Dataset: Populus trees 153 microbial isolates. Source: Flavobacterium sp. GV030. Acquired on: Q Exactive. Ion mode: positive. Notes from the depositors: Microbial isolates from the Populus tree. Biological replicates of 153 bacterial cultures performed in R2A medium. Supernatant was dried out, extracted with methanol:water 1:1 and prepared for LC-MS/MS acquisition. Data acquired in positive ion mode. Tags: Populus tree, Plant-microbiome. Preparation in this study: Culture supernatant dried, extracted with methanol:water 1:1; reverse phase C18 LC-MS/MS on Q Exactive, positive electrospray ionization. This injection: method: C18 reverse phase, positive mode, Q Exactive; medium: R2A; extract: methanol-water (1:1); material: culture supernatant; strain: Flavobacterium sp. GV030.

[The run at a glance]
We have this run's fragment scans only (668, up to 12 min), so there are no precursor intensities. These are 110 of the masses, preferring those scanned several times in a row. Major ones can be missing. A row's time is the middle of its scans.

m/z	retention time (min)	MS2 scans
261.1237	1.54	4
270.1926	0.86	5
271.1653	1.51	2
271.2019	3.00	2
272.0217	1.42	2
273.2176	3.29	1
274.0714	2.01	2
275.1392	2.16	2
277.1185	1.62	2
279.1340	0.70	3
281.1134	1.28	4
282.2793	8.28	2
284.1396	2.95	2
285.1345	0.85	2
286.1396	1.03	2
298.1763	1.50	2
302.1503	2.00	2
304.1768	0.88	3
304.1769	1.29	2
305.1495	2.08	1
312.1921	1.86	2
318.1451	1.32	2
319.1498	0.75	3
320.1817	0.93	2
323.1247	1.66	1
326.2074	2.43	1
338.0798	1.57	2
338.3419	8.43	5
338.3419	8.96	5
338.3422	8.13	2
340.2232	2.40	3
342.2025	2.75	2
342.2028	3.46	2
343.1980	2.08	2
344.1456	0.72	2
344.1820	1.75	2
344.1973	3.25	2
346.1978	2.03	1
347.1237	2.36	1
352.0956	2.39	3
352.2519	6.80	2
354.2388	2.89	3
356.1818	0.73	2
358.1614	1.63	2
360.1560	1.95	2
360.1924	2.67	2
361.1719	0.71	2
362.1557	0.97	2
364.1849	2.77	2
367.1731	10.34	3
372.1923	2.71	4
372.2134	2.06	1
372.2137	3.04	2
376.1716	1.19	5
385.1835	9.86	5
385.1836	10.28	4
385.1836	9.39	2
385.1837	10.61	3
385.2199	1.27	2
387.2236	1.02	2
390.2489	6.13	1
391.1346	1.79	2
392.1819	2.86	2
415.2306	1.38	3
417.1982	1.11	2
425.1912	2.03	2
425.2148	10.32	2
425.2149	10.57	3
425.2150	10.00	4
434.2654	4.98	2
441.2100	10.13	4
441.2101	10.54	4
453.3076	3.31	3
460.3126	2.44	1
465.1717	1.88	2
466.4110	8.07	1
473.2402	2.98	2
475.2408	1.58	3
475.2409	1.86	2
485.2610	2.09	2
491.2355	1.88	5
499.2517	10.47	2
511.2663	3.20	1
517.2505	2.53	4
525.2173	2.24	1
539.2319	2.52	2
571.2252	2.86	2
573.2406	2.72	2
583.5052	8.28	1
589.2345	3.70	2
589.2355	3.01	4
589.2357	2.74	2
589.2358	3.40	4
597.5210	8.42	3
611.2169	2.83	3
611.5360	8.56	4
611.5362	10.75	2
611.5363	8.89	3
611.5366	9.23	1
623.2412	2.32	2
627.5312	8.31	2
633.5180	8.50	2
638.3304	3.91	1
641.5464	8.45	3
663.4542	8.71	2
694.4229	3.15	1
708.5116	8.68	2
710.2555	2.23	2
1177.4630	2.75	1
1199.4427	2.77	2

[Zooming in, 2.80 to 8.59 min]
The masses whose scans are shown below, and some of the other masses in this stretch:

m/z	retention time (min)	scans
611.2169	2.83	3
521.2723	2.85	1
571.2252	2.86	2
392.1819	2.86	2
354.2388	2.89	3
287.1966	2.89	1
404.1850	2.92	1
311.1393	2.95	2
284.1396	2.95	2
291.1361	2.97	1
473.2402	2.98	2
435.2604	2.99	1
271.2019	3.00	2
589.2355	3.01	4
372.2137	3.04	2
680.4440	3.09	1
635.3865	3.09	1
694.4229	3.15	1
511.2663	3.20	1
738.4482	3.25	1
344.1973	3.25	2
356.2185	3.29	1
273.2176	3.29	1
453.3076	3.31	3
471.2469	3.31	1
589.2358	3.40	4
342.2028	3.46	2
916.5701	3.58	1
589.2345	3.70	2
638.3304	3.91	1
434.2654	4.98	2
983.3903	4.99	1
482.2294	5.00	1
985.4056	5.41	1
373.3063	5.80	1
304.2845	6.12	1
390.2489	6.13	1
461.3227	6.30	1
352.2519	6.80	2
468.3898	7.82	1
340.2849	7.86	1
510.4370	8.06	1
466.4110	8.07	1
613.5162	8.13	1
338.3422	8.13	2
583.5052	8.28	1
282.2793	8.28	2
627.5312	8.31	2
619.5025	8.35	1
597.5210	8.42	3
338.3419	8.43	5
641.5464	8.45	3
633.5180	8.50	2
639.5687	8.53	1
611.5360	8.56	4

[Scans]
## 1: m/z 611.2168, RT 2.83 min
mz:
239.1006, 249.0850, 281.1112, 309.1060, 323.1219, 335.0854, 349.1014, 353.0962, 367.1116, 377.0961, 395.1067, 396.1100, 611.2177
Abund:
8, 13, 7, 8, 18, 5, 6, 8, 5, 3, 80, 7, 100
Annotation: Likely formula C24H36N4O13 ([M+Na]+, ion C24H36N4NaO13+).
Annotated peaks: 611.2177 = C24H36N4NaO13+ (precursor) | 395.1067 = C15H20N2NaO9+ | 377.0961 = C15H18N2NaO8+ | 367.1116 = C14H20N2NaO8+ | 353.0962 = C13H18N2NaO8+ | 349.1014 = C14H18N2NaO7+ | 335.0854 = C13H16N2NaO7+ | 323.1219 = C13H20N2NaO6+ | 309.1060 = C12H18N2NaO6+ | 281.1112 = C11H18N2NaO5+ | 249.0850 = C10H14N2NaO4+ | 239.1006 = C9H16N2NaO4+

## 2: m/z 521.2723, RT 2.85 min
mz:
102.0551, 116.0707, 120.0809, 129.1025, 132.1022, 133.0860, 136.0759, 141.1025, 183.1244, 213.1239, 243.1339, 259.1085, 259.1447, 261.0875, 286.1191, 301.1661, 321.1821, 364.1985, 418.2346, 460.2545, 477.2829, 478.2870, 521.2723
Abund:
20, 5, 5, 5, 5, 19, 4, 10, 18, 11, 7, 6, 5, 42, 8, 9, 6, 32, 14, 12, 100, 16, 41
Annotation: Tentative composition C23H41N2O11+. A better scan would help confirm this.

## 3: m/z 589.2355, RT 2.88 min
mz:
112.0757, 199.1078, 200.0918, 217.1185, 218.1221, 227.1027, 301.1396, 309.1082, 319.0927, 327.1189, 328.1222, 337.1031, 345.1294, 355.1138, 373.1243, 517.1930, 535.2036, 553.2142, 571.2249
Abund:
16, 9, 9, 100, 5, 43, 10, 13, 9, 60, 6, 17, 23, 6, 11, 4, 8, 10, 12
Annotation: Tentative composition C24H37N4O13+.
Annotated peaks: 571.2249 = C24H35N4O12+ loss of H2O | 553.2142 = C24H33N4O11+ loss of 2 H2O | 535.2036 = C24H31N4O10+ loss of 3 H2O | 373.1243 = C15H21N2O9+ | 355.1138 = C15H19N2O8+ | 345.1294 = C14H21N2O8+ | 337.1031 = C15H17N2O7+ | 327.1189 = C14H19N2O7+ | 319.0927 = C15H15N2O6+ | 309.1082 = C14H17N2O6+ | 301.1396 = C13H21N2O6+ | 227.1027 = C10H15N2O4+ | 217.1185 = C9H17N2O4+ | 200.0918 = C9H14NO4+ | 199.1078 = C9H15N2O3+ | 112.0757 = C6H10NO+

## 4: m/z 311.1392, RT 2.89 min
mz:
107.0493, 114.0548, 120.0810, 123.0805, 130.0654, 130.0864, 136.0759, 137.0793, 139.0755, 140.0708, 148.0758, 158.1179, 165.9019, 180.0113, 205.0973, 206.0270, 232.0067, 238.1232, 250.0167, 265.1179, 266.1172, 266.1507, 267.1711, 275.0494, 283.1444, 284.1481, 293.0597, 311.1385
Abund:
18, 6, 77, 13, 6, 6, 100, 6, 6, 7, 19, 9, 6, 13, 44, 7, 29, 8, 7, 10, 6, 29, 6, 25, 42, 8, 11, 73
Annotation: Likely formula C18H18N2O3 ([M+H]+, ion C18H19N2O3+).
Chance of each structure: cyclo(L-Tyr-Phe), O=C1NC(Cc2ccc(O)cc2)C(=O)NC1Cc1ccccc1 as [M+H]+, p=37% | Tyr-Phe, NC(Cc1ccc(O)cc1)C(=O)NC(Cc1ccccc1)C(=O)O as [M+H-H2O]+, p=6% | not listed, p=57%
Annotated peaks: 311.1385 = C18H19N2O3+ (precursor) | 283.1444 = C17H19N2O2+ loss of CO | 266.1172 = C17H16NO2+ loss of CH3NO | 238.1232 = C16H16NO+ loss of C2H3NO2 | 205.0973 = C11H13N2O2+ | 148.0758 = C9H10NO+ | 140.0708 = C7H10NO2+ | 139.0755 = C8H11O2+ | 136.0759 = C8H10NO+ | 130.0864 = C6H12NO2+ | 130.0654 = C9H8N+ | 123.0805 = C8H11O+ | 120.0810 = C8H10N+ | 114.0548 = C5H8NO2+ | 107.0493 = C7H7O+

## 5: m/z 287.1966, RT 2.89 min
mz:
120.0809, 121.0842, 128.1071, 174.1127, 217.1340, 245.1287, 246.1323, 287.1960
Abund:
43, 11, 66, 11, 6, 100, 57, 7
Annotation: Likely formula C14H26N2O4 ([M+H]+, ion C14H27N2O4+). Some main peaks are unassigned, so the spectrum may be mixed.

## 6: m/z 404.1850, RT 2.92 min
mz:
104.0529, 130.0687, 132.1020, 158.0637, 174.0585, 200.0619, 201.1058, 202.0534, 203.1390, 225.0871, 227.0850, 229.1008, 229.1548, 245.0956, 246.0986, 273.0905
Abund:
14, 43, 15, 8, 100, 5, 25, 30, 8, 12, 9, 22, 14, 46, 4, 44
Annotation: Likely formula C17H29N3O6S ([M+H]+, ion C17H30N3O6S+). Class: Carboxylic acids and derivatives.
Annotated peaks: 273.0905 = C11H17N2O4S+ | 245.0956 = C10H17N2O3S+ | 229.1548 = C11H21N2O3+ | 229.1008 = C10H17N2O2S+ | 227.0850 = C10H15N2O2S+ | 225.0871 = C10H13N2O4+ | 203.1390 = C9H19N2O3+ | 202.0534 = C8H12NO3S+ | 201.1058 = C9H17N2OS+ | 174.0585 = C7H12NO2S+ | 158.0637 = C7H12NOS+ | 132.1020 = C6H14NO2+ | 130.0687 = C6H12NS+ | 104.0529 = C4H10NS+

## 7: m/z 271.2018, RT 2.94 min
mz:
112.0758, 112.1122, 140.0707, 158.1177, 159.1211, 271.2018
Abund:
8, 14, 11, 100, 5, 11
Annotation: Likely formula C14H26N2O3 ([M+H]+, ion C14H27N2O3+). Class: Carboxylic acids and derivatives.
Chance of each structure for C14H26N2O3 [M+H]+: CC(C)CC(NC(C)C(=O)NC1CCCC1)C(=O)O, p=43% | CC(C)CC(NC(C)C(=O)N1CCCCC1)C(=O)O, p=7% | not listed, p=50%
Annotated peaks: 271.2018 = C14H27N2O3+ (precursor) | 158.1177 = C8H16NO2+ | 140.0707 = C7H10NO2+ | 112.1122 = C7H14N+ | 112.0758 = C6H10NO+

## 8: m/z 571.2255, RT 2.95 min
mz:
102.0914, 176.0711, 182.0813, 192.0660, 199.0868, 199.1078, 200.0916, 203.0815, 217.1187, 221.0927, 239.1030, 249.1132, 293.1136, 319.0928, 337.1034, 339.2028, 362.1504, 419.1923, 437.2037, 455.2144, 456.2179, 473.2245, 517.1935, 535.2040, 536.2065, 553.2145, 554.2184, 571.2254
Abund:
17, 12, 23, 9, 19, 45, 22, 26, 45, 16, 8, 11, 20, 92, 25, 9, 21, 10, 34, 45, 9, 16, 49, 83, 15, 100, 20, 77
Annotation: Likely formula C24H34N4O12 ([M+H]+, ion C24H35N4O12+).
Annotated peaks: 571.2254 = C24H35N4O12+ (precursor) | 553.2145 = C24H33N4O11+ loss of H2O | 535.2040 = C24H31N4O10+ loss of 2 H2O | 517.1935 = C24H29N4O9+ loss of 3 H2O | 473.2245 = C20H33N4O9+ loss of C4H2O3 | 455.2144 = C20H31N4O8+ | 437.2037 = C20H29N4O7+ | 362.1504 = C21H20N3O3+ | 339.2028 = C16H27N4O4+ | 337.1034 = C15H17N2O7+ | 319.0928 = C15H15N2O6+ | 293.1136 = C14H17N2O5+ | 239.1030 = C11H15N2O4+ | 221.0927 = C11H13N2O3+ | 217.1187 = C9H17N2O4+ | 203.0815 = C11H11N2O2+ | 200.0916 = C9H14NO4+ | 199.1078 = C9H15N2O3+ | 199.0868 = C12H11N2O+ | 192.0660 = C10H10NO3+ | 182.0813 = C9H12NO3+ | 176.0711 = C10H10NO2+ | 102.0914 = C5H12NO+

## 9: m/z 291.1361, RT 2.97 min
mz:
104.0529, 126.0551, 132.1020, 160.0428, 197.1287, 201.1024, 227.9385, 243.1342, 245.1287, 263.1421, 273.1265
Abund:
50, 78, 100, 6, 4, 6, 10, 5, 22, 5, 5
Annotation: Likely formula C15H18N2O4 ([M+H]+, ion C15H19N2O4+).
Annotated peaks: 245.1287 = C14H17N2O2+ loss of CH2O2 | 201.1024 = C12H13N2O+ loss of C3H6O3 | 132.1020 = C6H14NO2+ | 126.0551 = C6H8NO2+

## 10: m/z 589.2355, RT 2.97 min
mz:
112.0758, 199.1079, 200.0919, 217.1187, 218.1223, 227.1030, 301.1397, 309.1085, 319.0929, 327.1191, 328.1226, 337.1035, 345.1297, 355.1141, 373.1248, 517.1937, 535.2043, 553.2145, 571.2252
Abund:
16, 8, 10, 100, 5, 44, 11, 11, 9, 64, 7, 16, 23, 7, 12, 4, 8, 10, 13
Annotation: Tentative composition C24H37N4O13+.
Annotated peaks: 571.2252 = C24H35N4O12+ loss of H2O | 553.2145 = C24H33N4O11+ loss of 2 H2O | 535.2043 = C24H31N4O10+ loss of 3 H2O | 517.1937 = C24H29N4O9+ | 373.1248 = C15H21N2O9+ | 355.1141 = C15H19N2O8+ | 345.1297 = C14H21N2O8+ | 337.1035 = C15H17N2O7+ | 327.1191 = C14H19N2O7+ | 319.0929 = C15H15N2O6+ | 309.1085 = C14H17N2O6+ | 301.1397 = C13H21N2O6+ | 227.1030 = C10H15N2O4+ | 217.1187 = C9H17N2O4+ | 200.0919 = C9H14NO4+ | 199.1079 = C9H15N2O3+ | 112.0758 = C6H10NO+

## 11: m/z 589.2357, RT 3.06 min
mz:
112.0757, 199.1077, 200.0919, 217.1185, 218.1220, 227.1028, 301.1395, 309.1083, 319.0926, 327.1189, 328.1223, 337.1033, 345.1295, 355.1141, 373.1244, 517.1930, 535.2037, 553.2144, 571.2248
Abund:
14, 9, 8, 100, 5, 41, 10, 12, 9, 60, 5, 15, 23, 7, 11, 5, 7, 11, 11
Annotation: Tentative composition C24H37N4O13+.
Annotated peaks: 571.2248 = C24H35N4O12+ loss of H2O | 553.2144 = C24H33N4O11+ loss of 2 H2O | 535.2037 = C24H31N4O10+ loss of 3 H2O | 373.1244 = C15H21N2O9+ | 355.1141 = C15H19N2O8+ | 345.1295 = C14H21N2O8+ | 337.1033 = C15H17N2O7+ | 327.1189 = C14H19N2O7+ | 319.0926 = C15H15N2O6+ | 309.1083 = C14H17N2O6+ | 301.1395 = C13H21N2O6+ | 227.1028 = C10H15N2O4+ | 217.1185 = C9H17N2O4+ | 200.0919 = C9H14NO4+ | 199.1077 = C9H15N2O3+ | 112.0757 = C6H10NO+

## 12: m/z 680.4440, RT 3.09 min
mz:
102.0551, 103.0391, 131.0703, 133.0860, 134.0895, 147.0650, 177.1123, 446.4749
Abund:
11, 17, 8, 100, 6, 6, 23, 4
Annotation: By mass alone: 133.0860 C6H13O3+, 131.0703 C6H11O3+, 103.0391 C4H7O3+, 102.0551 C4H8NO2+. Often a marker: 133.0860 (polyethylene glycol unit); isomers are possible.

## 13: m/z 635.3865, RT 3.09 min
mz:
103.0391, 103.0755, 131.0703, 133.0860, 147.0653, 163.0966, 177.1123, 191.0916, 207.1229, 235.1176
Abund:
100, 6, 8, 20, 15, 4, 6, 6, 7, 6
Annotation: Tentatively HO-PEG14-OH, OCCOCCOCCOCCOCCOCCOCCOCCOCCOCCOCCOCCOCCOCCO or a related isomer (C28H58O15, [M+H]+). Class: Organooxygen compounds.
Chance of each structure for C28H58O15 [M+H]+: HO-PEG14-OH, OCCOCCOCCOCCOCCOCCOCCOCCOCCOCCOCCOCCOCCOCCO, p=31% | COCCOCCOCCOCCOCCOCCOCCOCCOCCOCCOCCOCCOCC(O)CO, p=6% | not listed, p=63%
Annotated peaks: 235.1176 = C10H19O6+ | 207.1229 = C9H19O5+ | 191.0916 = C8H15O5+ | 177.1123 = C8H17O4+ | 163.0966 = C7H15O4+ | 147.0653 = C6H11O4+ | 133.0860 = C6H13O3+ | 131.0703 = C6H11O3+ | 103.0755 = C5H11O2+ | 103.0391 = C4H7O3+

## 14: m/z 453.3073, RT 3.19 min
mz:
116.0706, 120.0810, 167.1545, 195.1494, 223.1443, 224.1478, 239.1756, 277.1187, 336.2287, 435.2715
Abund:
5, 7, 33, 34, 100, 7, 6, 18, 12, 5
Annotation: Likely formula C23H40N4O5 ([M+H]+, ion C23H41N4O5+).
Annotated peaks: 336.2287 = C18H30N3O3+ | 239.1756 = C13H23N2O2+ | 223.1443 = C12H19N2O2+ | 195.1494 = C11H19N2O+ | 167.1545 = C10H19N2+ | 120.0810 = C8H10N+ | 116.0706 = C5H10NO2+

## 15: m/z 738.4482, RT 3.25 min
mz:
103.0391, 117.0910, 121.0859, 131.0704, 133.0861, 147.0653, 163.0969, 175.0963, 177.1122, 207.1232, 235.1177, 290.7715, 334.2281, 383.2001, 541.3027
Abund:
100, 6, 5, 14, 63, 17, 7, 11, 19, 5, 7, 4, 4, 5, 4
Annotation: Likely formula C32H64O17 ([M+NH4]+, ion C32H68NO17+).
Chance of each structure: CCOC(=O)COCCOCCOCCOCCOCCOCCOCCOCCOCCOCCOCCOCCOCCOCCO as [M+NH4]+ (in silico), p=7% | CC(=O)OCCOCCOCCOCCOCCOCCOCCOCCOCCOCCOCCOCCOCCOCCOCCO as [M+NH4]+, p=4% | NOCCOCCOCCOCCOCCOCCOCCOCCOCCOCCOCCOCCOCCOCCOCCOCCO as [M+H]+, p=4% | not listed, p=85%
Annotated peaks: 383.2001 = C27H27O2+ | 235.1177 = C10H19O6+ | 207.1232 = C9H19O5+ | 177.1122 = C8H17O4+ | 175.0963 = C8H15O4+ | 163.0969 = C7H15O4+ | 147.0653 = C6H11O4+ | 133.0861 = C6H13O3+ | 131.0704 = C6H11O3+ | 121.0859 = C5H13O3+ | 117.0910 = C6H13O2+ | 103.0391 = C4H7O3+

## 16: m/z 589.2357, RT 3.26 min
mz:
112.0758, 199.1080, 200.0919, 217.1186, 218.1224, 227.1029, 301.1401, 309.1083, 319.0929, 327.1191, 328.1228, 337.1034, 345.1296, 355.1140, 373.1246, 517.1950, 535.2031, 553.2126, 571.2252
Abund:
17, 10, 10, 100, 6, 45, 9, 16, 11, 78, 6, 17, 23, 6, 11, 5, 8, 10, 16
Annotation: Tentative composition C24H37N4O13+.
Annotated peaks: 571.2252 = C24H35N4O12+ loss of H2O | 535.2031 = C24H31N4O10+ loss of 3 H2O | 373.1246 = C15H21N2O9+ | 355.1140 = C15H19N2O8+ | 345.1296 = C14H21N2O8+ | 337.1034 = C15H17N2O7+ | 327.1191 = C14H19N2O7+ | 319.0929 = C15H15N2O6+ | 309.1083 = C14H17N2O6+ | 301.1401 = C13H21N2O6+ | 227.1029 = C10H15N2O4+ | 217.1186 = C9H17N2O4+ | 200.0919 = C9H14NO4+ | 199.1080 = C9H15N2O3+ | 112.0758 = C6H10NO+

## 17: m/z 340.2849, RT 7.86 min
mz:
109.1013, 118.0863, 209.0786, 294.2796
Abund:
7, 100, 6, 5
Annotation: Composition C20H38NO3+; not identified further.
Annotated peaks: 294.2796 = C19H36NO+ loss of CH2O2 | 118.0863 = C5H12NO2+ | 109.1013 = C8H13+

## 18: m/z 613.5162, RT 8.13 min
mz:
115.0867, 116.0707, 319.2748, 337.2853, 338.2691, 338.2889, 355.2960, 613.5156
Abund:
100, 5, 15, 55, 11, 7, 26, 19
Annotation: Likely formula C35H68N2O6 ([M+H]+, ion C35H69N2O6+). Class: Carboxylic acids and derivatives.
Chance of each structure for C35H68N2O6 [M+H]+: CC(C)CCCCCCCCCC(O)CC(=O)OC(CCCCCCCCCC(C)C)CC(=O)NC(CCCN)C(=O)O (in silico), p=13% | not listed, p=87%
Annotated peaks: 613.5156 = C35H69N2O6+ (precursor) | 355.2960 = C20H39N2O3+ | 338.2691 = C20H36NO3+ | 337.2853 = C20H37N2O2+ | 319.2748 = C20H35N2O+ | 116.0707 = C5H10NO2+ | 115.0867 = C5H11N2O+

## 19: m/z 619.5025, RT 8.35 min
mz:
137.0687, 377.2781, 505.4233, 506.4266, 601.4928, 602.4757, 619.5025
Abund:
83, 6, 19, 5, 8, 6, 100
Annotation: Likely formula C35H68N2O5 ([M+Na]+, ion C35H68N2NaO5+). Class: Carboxylic acids and derivatives.
Chance of each structure for C35H68N2O5 [M+Na]+: CCCCCCCCCCCCCCC(=O)OC(CCCCCCC)CCCCCCC(=O)NC(CCCN)C(=O)O, p=17% | CCCCCCCCCCCCCCCC(=O)OC(CCCCCC)CCCCCCC(=O)NC(CCCN)C(=O)O, p=7% | not listed, p=76%
Annotated peaks: 619.5025 = C35H68N2NaO5+ (precursor) | 602.4757 = C35H65NNaO5+ loss of NH3 | 601.4928 = C35H66N2NaO4+ loss of H2O | 505.4233 = C30H58NaO4+ | 377.2781 = C20H38N2NaO3+ | 137.0687 = C5H10N2NaO+

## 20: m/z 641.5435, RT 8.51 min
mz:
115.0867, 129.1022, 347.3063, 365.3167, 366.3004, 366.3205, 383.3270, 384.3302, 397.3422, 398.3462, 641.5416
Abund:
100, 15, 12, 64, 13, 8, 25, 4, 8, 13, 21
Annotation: Likely formula C37H72N2O6 ([M+H]+, ion C37H73N2O6+). Class: Carboxylic acids and derivatives.
Annotated peaks: 641.5416 = C37H73N2O6+ (precursor) | 397.3422 = C23H45N2O3+ | 383.3270 = C22H43N2O3+ | 366.3004 = C22H40NO3+ | 365.3167 = C22H41N2O2+ | 347.3063 = C22H39N2O+ | 129.1022 = C6H13N2O+ | 115.0867 = C5H11N2O+

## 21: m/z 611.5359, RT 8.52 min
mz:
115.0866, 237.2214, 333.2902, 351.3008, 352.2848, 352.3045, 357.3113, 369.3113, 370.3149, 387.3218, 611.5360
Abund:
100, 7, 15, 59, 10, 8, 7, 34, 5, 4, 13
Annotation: Composition C36H71N2O5+; not identified further. Class: Carboxylic acids and derivatives.
Annotated peaks: 611.5360 = C36H71N2O5+ (precursor) | 387.3218 = C21H43N2O4+ | 369.3113 = C21H41N2O3+ | 357.3113 = C20H41N2O3+ | 352.2848 = C21H38NO3+ | 351.3008 = C21H39N2O2+ | 333.2902 = C21H37N2O+ | 237.2214 = C16H29O+ | 115.0866 = C5H11N2O+

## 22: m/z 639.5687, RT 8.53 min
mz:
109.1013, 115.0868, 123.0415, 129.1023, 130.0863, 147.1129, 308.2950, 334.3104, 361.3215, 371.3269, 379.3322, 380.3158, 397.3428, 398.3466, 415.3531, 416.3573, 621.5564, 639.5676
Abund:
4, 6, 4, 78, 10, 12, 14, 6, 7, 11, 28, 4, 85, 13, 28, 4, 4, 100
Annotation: Likely formula C38H74N2O5 ([M+H]+, ion C38H75N2O5+). Class: Carboxylic acids and derivatives.
Chance of each structure for C38H74N2O5 [M+H]+: CCCCCCCCCCCCCCC(=O)OC(CCCCCCCCC)CCCCCCCC(=O)NC(CCCN)C(=O)O, p=14% | CC(C)CCCCCCCCCCCC(=O)OC(CCCCCCCCCCCC(C)C)CC(=O)NC(CCCCN)C(=O)O (in silico), p=14% | not listed, p=72%
Annotated peaks: 639.5676 = C38H75N2O5+ (precursor) | 621.5564 = C38H73N2O4+ loss of H2O | 415.3531 = C23H47N2O4+ | 397.3428 = C23H45N2O3+ | 380.3158 = C23H42NO3+ | 379.3322 = C23H43N2O2+ | 371.3269 = C21H43N2O3+ | 334.3104 = C22H40NO+ | 308.2950 = C20H38NO+ | 147.1129 = C6H15N2O2+ | 130.0863 = C6H12NO2+ | 129.1023 = C6H13N2O+ | 115.0868 = C5H11N2O+ | 109.1013 = C8H13+

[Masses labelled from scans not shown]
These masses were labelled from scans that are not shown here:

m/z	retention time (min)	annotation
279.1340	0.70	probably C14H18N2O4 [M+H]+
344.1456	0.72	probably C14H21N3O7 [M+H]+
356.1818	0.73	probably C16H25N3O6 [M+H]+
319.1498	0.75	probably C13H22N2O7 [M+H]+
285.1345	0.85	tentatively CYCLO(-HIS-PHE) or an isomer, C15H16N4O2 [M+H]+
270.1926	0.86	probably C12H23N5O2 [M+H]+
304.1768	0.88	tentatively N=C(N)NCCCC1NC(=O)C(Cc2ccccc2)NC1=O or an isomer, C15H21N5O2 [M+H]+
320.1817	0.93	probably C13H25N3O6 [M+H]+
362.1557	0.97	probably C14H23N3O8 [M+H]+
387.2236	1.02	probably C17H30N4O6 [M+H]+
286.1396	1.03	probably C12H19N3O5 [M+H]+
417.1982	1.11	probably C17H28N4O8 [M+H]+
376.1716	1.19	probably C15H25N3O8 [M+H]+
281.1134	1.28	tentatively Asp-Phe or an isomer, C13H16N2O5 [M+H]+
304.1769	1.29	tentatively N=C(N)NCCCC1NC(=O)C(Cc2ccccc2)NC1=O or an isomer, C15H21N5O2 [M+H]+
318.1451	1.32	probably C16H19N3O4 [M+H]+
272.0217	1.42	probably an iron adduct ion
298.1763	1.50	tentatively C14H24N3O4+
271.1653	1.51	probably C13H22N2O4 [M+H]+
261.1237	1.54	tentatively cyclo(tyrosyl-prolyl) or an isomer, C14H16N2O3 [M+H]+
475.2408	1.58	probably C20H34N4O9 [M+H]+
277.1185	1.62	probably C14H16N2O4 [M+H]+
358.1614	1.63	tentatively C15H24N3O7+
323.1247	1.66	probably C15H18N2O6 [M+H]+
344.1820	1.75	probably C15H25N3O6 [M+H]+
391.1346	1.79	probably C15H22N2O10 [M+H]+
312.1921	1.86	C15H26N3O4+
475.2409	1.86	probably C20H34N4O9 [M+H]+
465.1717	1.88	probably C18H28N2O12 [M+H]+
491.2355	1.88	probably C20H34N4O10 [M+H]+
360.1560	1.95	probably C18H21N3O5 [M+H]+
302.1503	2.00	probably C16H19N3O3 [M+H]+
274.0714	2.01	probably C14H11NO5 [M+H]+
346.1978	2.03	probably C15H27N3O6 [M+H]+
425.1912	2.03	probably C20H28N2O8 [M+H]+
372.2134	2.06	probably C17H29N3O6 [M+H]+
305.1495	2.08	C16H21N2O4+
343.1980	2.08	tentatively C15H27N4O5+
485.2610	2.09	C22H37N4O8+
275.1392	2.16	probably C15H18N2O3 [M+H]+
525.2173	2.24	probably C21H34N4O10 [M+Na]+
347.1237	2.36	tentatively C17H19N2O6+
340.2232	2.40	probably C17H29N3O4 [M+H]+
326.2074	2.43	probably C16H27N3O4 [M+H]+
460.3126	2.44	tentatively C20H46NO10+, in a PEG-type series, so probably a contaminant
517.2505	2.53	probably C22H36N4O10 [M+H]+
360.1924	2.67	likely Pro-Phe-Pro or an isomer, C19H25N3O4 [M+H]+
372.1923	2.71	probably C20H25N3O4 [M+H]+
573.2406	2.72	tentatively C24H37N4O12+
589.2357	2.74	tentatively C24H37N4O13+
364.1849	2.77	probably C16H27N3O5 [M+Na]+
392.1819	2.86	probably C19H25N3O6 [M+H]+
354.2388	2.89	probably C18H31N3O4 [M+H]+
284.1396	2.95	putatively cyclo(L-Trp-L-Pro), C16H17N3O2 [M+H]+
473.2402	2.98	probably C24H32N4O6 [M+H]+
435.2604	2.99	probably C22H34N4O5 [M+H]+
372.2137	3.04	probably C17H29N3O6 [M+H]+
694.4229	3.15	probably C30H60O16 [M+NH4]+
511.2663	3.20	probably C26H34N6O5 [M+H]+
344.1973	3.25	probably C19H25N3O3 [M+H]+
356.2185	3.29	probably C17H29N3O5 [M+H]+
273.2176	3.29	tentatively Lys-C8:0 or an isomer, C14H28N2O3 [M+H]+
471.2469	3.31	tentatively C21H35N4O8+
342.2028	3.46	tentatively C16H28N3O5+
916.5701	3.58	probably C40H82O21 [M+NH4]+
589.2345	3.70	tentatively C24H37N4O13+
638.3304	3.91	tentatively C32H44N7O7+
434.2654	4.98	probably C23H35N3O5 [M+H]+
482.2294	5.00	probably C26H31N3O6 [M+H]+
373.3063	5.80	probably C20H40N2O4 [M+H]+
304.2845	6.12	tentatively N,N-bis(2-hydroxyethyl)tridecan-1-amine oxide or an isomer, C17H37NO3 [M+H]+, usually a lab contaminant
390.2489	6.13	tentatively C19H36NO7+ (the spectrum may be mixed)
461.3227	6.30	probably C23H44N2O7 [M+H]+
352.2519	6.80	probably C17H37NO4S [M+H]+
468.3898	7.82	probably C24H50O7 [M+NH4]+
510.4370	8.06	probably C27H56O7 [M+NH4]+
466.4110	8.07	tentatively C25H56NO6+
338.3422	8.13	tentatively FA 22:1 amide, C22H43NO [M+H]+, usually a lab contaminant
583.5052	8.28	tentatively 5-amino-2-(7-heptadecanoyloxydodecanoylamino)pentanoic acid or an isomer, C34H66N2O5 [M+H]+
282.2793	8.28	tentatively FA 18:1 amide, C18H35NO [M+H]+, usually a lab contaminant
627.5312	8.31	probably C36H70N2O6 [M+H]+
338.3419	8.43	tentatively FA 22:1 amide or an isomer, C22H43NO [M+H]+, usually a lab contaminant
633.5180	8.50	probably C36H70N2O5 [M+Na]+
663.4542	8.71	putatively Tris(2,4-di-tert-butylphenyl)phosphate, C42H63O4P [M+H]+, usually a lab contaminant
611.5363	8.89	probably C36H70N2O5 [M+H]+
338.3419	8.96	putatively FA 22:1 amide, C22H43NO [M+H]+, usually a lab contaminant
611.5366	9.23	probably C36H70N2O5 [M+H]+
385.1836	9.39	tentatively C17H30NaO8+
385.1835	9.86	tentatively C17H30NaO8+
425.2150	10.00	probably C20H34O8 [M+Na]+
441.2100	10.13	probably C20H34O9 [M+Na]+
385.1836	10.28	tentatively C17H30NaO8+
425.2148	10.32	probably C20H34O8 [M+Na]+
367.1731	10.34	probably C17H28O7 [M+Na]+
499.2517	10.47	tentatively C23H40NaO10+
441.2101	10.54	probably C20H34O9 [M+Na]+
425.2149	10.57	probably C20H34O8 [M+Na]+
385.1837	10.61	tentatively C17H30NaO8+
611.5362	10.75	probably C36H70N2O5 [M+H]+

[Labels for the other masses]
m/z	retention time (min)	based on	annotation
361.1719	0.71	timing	probably [M+NH4]+ of the molecule that gives 344.1456 (C14H21N3O7)
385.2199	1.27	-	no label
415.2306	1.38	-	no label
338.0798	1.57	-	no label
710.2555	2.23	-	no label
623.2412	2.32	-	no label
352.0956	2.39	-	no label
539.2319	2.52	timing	probably [M+Na]+ of the molecule that gives 517.2505 (C22H36N4O10)
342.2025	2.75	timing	probably [M+H]+ of the molecule that gives 364.1849 (C16H27N3O5)
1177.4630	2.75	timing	probably [2M+H]+ of the molecule that gives 611.2169 (C24H36N4O13)
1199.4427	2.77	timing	probably [2M+Na]+ of the molecule that gives 611.2169 (C24H36N4O13)
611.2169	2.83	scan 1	probably C24H36N4O13 [M+Na]+
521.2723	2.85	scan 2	tentatively C23H41N2O11+
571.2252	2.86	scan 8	probably C24H34N4O12 [M+H]+
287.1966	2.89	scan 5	probably C14H26N2O4 [M+H]+ (the spectrum may be mixed)
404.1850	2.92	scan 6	probably C17H29N3O6S [M+H]+
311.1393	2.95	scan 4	probably C18H18N2O3 [M+H]+
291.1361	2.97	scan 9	probably C15H18N2O4 [M+H]+
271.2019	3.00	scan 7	probably C14H26N2O3 [M+H]+
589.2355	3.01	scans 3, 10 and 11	tentatively C24H37N4O13+
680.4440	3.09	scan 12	no label
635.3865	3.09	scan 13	tentatively HO-PEG14-OH or an isomer, C28H58O15 [M+H]+, usually a lab contaminant
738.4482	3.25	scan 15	probably C32H64O17 [M+NH4]+
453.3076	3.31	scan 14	probably C23H40N4O5 [M+H]+
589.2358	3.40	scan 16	tentatively C24H37N4O13+
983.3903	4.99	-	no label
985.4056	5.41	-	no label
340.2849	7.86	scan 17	C20H38NO3+
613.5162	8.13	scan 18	probably C35H68N2O6 [M+H]+
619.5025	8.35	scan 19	probably C35H68N2O5 [M+Na]+
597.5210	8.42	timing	probably [M+H]+ of the molecule that gives 619.5025 (C35H68N2O5)
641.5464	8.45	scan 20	probably C37H72N2O6 [M+H]+
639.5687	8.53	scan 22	probably C38H74N2O5 [M+H]+
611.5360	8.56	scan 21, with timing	probably [M+H]+ of the molecule that gives 633.5180 (C36H70N2O5)
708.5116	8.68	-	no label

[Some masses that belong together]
- At 0.72 min, 2 masses probably come from one molecule, C14H21N3O7: 344.1456 [M+H]+ and 361.1719 [M+NH4]+.
- At 2.53 min, 2 masses probably come from one molecule, C22H36N4O10: 517.2505 [M+H]+ and 539.2319 [M+Na]+.
- At 2.77 min, 2 masses probably come from one molecule, C16H27N3O5: 364.1849 [M+Na]+ and 342.2025 [M+H]+.
- At 2.83 min, 3 masses probably come from one molecule, C24H36N4O13: 611.2169 [M+Na]+, 1177.4630 [2M+H]+ and 1199.4427 [2M+Na]+.
- At 8.35 min, 2 masses probably come from one molecule, C35H68N2O5: 619.5025 [M+Na]+ and 597.5210 [M+H]+.
- At 8.50 min, 2 masses probably come from one molecule, C36H70N2O5: 633.5180 [M+Na]+ and 611.5360 [M+H]+.